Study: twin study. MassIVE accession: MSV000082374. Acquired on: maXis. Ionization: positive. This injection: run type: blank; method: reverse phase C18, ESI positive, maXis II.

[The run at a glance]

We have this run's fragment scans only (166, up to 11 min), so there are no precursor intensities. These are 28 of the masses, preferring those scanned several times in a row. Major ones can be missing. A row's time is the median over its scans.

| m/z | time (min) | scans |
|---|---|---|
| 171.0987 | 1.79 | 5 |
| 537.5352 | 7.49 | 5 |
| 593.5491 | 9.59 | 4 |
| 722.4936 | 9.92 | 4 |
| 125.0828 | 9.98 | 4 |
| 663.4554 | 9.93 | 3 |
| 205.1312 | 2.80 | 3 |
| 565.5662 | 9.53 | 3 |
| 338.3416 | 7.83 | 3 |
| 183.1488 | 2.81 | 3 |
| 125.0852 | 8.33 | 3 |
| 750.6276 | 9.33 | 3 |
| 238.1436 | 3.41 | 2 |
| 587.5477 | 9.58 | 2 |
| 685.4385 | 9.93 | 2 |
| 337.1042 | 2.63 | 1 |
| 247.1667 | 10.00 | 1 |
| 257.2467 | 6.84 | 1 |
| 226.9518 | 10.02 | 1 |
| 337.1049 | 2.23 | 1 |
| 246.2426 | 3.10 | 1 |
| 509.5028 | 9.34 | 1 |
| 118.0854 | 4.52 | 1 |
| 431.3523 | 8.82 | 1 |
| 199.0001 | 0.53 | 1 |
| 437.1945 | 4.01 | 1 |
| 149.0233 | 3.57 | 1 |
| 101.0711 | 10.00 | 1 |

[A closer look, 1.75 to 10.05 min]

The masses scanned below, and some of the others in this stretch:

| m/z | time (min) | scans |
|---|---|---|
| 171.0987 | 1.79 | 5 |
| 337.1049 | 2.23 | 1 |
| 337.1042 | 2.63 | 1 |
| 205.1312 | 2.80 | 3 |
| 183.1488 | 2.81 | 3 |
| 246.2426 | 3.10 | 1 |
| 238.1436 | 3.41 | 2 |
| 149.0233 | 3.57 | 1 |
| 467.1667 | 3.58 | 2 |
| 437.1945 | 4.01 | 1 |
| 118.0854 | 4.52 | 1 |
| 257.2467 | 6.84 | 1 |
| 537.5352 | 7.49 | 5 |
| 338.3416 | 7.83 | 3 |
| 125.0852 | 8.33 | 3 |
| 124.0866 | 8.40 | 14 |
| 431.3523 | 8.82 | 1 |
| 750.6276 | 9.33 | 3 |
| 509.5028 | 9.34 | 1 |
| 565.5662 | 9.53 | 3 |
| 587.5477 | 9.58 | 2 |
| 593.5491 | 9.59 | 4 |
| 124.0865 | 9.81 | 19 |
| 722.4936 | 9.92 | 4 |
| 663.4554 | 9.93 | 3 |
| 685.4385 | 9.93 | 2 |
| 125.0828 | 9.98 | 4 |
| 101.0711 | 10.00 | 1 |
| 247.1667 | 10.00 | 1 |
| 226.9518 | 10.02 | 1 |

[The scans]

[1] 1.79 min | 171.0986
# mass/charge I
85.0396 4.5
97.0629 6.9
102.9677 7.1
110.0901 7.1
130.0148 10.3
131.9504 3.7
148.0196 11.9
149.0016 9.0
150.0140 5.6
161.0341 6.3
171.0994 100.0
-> Ion formula probably C7H16NaO3+. This scan alone may not settle the call.

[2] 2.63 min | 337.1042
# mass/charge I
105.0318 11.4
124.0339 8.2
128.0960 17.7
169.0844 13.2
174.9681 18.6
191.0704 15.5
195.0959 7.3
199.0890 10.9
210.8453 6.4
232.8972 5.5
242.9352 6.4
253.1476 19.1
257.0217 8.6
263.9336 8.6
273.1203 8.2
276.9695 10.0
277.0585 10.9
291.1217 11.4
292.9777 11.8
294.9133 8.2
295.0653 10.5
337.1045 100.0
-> Ion formula probably C18H18NaO5+. Another ion of the same compound would help confirm this.

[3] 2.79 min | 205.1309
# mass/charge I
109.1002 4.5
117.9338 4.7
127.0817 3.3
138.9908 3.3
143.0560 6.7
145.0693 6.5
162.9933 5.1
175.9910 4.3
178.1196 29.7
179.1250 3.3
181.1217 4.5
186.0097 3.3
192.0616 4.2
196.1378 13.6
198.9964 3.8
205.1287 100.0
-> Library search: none. Formula: undetermined. Mass differences fit HCN to 178.1196. Small ions: 109.1002 C8H13+.

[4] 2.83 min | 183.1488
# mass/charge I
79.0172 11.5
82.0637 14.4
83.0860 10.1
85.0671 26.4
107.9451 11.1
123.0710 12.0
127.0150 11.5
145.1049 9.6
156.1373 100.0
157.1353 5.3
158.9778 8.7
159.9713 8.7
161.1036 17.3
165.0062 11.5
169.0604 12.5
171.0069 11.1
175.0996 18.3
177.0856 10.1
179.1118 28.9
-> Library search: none. Formula: undetermined. Mass differences fit HCN to 156.1373. Small ions: 83.0860 C6H11+.

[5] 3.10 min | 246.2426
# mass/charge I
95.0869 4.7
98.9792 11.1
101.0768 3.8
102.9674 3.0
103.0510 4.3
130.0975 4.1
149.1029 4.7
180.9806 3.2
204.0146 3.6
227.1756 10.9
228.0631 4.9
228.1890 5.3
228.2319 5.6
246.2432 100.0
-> Ion formula probably C14H32NO2+. This scan alone may not settle the call.

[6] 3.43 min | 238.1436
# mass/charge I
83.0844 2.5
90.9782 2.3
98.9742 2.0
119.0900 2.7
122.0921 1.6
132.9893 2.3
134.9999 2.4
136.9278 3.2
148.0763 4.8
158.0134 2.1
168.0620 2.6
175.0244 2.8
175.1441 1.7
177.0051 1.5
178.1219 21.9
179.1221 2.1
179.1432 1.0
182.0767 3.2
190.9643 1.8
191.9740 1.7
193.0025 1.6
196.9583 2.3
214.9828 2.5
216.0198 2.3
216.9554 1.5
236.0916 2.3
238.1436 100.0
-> Ion formula probably C13H20NO3+.

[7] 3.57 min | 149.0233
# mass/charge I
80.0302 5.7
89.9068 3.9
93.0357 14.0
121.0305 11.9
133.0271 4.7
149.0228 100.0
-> Composition C8H5O3+; not identified further.

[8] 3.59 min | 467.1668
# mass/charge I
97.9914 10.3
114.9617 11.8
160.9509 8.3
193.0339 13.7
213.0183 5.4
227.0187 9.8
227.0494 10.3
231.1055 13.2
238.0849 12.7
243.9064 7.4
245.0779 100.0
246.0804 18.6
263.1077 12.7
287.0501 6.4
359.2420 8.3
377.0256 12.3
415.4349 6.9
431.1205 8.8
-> Ion formula probably C24H28NaO8+.
Assigned peaks:
- 193.0339: C6H9O7+
- 227.0187: C9H7O7+
- 245.0779: C12H14NaO4+
- 263.1077: C9H20NaO7+
- 287.0501: C13H12NaO6+

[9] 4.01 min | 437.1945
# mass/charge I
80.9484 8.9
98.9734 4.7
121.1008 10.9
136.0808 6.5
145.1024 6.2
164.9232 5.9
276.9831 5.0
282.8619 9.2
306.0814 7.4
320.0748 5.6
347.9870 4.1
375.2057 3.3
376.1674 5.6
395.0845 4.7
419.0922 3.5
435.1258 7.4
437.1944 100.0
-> Ion formula probably C24H30NaO6+. This scan alone may not settle the call.

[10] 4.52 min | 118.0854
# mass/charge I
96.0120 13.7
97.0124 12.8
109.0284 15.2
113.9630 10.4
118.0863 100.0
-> Ion formula probably C5H12NO2+. This scan alone may not settle the call.

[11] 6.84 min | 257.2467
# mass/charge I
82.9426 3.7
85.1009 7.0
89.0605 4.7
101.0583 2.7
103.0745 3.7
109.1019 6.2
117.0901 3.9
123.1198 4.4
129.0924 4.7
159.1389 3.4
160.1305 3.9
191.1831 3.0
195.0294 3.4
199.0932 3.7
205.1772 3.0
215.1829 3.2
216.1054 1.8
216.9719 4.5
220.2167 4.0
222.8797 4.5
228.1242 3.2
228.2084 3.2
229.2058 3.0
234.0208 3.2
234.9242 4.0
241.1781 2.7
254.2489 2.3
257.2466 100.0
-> Ion formula probably C16H33O2+.

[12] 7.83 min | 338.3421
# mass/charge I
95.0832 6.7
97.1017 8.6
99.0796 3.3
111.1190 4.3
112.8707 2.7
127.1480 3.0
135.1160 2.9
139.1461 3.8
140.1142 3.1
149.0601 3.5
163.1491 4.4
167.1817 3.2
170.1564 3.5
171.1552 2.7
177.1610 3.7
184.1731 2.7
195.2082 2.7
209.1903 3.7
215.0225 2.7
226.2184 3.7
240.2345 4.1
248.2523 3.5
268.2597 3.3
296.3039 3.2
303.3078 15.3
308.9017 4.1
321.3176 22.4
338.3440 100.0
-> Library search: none. Formula: undetermined. Small ions: 135.1160 C10H15+, 127.1480 C9H19+, 97.1017 C7H13+.

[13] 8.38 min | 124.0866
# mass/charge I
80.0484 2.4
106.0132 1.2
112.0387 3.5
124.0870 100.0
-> Likely formula C6H9N3 ([M+H]+, ion C6H10N3+).

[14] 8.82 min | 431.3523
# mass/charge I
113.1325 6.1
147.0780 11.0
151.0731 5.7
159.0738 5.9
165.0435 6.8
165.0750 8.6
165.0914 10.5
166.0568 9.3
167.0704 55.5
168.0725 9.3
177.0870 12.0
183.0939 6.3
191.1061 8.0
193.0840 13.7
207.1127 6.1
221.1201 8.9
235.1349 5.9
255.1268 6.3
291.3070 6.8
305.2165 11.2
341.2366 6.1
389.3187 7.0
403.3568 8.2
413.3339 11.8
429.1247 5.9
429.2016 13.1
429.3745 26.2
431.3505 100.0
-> Ion formula probably C28H47O3+.

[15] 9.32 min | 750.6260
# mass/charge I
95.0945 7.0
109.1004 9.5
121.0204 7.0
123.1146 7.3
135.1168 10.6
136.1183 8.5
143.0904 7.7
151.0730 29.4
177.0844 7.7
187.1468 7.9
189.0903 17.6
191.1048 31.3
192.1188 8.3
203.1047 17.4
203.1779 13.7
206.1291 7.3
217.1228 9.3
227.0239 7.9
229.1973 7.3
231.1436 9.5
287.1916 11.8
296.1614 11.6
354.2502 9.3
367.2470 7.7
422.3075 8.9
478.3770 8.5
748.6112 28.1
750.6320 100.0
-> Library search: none. Formula: undetermined. Small ions: 135.1168 C10H15+, 109.1004 C8H13+.

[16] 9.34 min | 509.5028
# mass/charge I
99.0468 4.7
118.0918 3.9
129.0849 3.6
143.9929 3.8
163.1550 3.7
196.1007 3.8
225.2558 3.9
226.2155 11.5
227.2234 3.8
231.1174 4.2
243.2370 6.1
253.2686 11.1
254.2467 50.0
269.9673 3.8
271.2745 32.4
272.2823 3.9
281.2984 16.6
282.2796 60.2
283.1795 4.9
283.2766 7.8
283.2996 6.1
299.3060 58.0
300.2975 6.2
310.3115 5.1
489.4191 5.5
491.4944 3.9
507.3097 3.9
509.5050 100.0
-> [M+H]+ of C32H64N2O2; probably N-[2-(tetradecanoylamino)ethyl]hexadecanamide, CCCCCCCCCCCCCCCC(=O)NCCNC(=O)CCCCCCCCCCCCC or a near isomer. Likely class: Fatty Acyls.
Assigned peaks:
- 225.2558: C16H33+
- 226.2155: C14H28NO+
- 254.2467: C16H32NO+
- 271.2745: C16H35N2O+
- 282.2796: C18H36NO+
- 283.2996: C19H39O+
- 299.3060: C18H39N2O+
- 491.4944: C32H63N2O+
- 509.5050: C32H65N2O2+ (precursor)

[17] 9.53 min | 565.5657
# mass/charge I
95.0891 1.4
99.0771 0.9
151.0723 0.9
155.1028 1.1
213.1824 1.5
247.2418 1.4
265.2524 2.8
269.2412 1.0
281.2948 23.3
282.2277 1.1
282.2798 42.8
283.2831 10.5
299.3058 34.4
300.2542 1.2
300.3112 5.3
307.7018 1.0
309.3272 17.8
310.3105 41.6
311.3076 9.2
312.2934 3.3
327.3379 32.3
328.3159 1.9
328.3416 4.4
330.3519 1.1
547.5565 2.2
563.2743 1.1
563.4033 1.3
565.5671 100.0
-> [M+H]+ of C36H72N2O2; probably N-[2-(hexadecanoylamino)ethyl]octadecanamide, CCCCCCCCCCCCCCCCCC(=O)NCCNC(=O)CCCCCCCCCCCCCCC or a near isomer.
Assigned peaks:
- 265.2524: C18H33O+
- 281.2948: C18H37N2+
- 282.2798: C18H36NO+
- 299.3058: C18H39N2O+
- 309.3272: C20H41N2+
- 310.3105: C20H40NO+
- 327.3379: C20H43N2O+
- 547.5565: C36H71N2O+
- 565.5671: C36H73N2O2+ (precursor)

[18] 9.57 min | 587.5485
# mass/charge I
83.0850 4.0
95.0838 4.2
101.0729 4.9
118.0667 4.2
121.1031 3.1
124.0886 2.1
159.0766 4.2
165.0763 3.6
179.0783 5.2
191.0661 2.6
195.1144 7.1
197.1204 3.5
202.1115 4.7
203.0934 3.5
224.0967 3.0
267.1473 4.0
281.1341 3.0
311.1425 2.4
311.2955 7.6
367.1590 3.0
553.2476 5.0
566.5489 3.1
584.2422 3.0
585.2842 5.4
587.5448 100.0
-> Appears at about the same time as scan 17, and the two masses fit one molecule, C36H72N2O2, as [M+H]+ there and [M+Na]+ here. The ion is then C36H72N2NaO2+.

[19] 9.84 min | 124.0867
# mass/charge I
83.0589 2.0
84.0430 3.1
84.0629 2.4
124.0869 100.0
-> Ion formula probably C6H10N3+. This scan alone may not settle the call.

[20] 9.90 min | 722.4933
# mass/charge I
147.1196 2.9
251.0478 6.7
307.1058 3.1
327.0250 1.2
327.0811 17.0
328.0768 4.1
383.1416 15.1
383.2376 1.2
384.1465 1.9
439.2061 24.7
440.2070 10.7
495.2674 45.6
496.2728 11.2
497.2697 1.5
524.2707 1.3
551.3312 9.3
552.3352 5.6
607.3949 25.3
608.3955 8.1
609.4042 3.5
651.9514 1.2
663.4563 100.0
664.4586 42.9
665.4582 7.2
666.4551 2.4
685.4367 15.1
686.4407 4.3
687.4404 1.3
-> Ion formula probably C44H69NO5P+.

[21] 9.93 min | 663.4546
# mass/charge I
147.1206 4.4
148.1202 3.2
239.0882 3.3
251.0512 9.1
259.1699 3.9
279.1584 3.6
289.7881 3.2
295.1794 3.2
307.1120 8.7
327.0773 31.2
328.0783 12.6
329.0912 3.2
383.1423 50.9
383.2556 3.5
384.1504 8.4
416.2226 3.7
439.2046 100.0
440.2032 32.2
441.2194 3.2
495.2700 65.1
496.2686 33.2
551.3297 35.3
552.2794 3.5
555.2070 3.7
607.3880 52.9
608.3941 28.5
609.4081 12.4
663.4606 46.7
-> Likely Tris(2,4-di-tert-butylphenyl)phosphate, CC(C)(C)c1ccc(OP(=O)(Oc2ccc(C(C)(C)C)cc2C(C)(C)C)Oc2ccc(C(C)(C)C)cc2C(C)(C)C)c(C(C)(C)C)c1 (C42H63O4P, [M+H]+).

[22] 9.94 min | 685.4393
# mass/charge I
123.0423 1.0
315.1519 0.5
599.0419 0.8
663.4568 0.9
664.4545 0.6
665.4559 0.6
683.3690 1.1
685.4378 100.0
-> Elutes with scan 21, and the two masses fit one molecule, C42H63O4P, as [M+H]+ there and [M+Na]+ here. That would make the ion C42H63NaO4P+.

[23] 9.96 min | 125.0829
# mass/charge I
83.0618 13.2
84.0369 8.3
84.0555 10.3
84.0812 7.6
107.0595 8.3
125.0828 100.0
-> Ion formula probably C5H9N4+. This scan alone may not settle the call.

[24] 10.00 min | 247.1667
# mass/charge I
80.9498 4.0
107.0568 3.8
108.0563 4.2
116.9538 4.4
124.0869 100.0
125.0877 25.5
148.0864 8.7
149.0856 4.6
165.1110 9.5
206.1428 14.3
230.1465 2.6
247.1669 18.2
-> Ion formula probably C12H19N6+. This scan alone may not settle the call.
Assigned peaks:
- 124.0869: C6H10N3+
- 148.0864: C8H10N3+
- 247.1669: C12H19N6+ (precursor)

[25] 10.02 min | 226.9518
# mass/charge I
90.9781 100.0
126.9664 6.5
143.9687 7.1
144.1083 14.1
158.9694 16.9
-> Reads as salt cluster ion.

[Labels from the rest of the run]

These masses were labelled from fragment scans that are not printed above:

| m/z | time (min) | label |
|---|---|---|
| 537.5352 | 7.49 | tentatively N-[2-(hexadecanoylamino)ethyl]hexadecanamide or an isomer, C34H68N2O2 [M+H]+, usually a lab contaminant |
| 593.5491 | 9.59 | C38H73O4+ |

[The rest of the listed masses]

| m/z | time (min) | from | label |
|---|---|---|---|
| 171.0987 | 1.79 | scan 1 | tentatively C7H16NaO3+ |
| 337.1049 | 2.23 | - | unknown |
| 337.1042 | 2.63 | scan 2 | tentatively C18H18NaO5+ |
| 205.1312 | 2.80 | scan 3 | unknown |
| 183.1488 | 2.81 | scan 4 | unknown |
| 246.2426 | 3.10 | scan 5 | tentatively C14H32NO2+ |
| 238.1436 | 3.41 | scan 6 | tentatively C13H20NO3+ |
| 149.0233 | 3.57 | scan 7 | probably C8H5O3+ |
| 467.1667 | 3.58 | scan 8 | tentatively C24H28NaO8+ |
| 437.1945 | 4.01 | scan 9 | tentatively C24H30NaO6+ |
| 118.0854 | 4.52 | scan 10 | tentatively C5H12NO2+ |
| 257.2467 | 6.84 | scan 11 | tentatively C16H33O2+ |
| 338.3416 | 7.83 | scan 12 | unknown |
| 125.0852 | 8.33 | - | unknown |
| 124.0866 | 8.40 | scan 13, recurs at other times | probably C6H9N3 [M+H]+ (perhaps background, or a peak's tail) |
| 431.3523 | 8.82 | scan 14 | tentatively C28H47O3+ |
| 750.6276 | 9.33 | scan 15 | unknown |
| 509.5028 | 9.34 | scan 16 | likely N-[2-(tetradecanoylamino)ethyl]hexadecanamide or an isomer, C32H64N2O2 [M+H]+, usually a lab contaminant |
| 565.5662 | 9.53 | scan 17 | likely N-[2-(hexadecanoylamino)ethyl]octadecanamide or an isomer, C36H72N2O2 [M+H]+, usually a lab contaminant |
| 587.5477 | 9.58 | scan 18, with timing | probably [M+Na]+ of the molecule that gives 565.5662 (likely N-[2-(hexadecanoylamino)ethyl]octadecanamide or an isomer), usually a lab contaminant |
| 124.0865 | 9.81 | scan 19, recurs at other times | tentatively C6H10N3+ (perhaps background, or a peak's tail) |
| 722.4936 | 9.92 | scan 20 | tentatively C44H69NO5P+ |
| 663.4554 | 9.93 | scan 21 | likely Tris(2,4-di-tert-butylphenyl)phosphate, C42H63O4P [M+H]+, usually a lab contaminant |
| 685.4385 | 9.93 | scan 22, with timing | probably [M+Na]+ of the molecule that gives 663.4554 (likely Tris(2,4-di-tert-butylphenyl)phosphate), usually a lab contaminant |
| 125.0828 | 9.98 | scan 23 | tentatively C5H9N4+ |
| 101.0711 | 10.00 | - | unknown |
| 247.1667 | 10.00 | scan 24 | tentatively C12H19N6+ |
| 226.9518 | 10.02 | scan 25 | probably a salt cluster ion |

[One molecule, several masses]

- At 9.53 min, 2 masses probably come from one molecule, likely N-[2-(hexadecanoylamino)ethyl]octadecanamide or an isomer (C36H72N2O2), usually a lab contaminant: 565.5662 [M+H]+ and 587.5477 [M+Na]+.
- At 9.93 min, 2 masses probably come from one molecule, likely Tris(2,4-di-tert-butylphenyl)phosphate (C42H63O4P), usually a lab contaminant: 663.4554 [M+H]+ and 685.4385 [M+Na]+.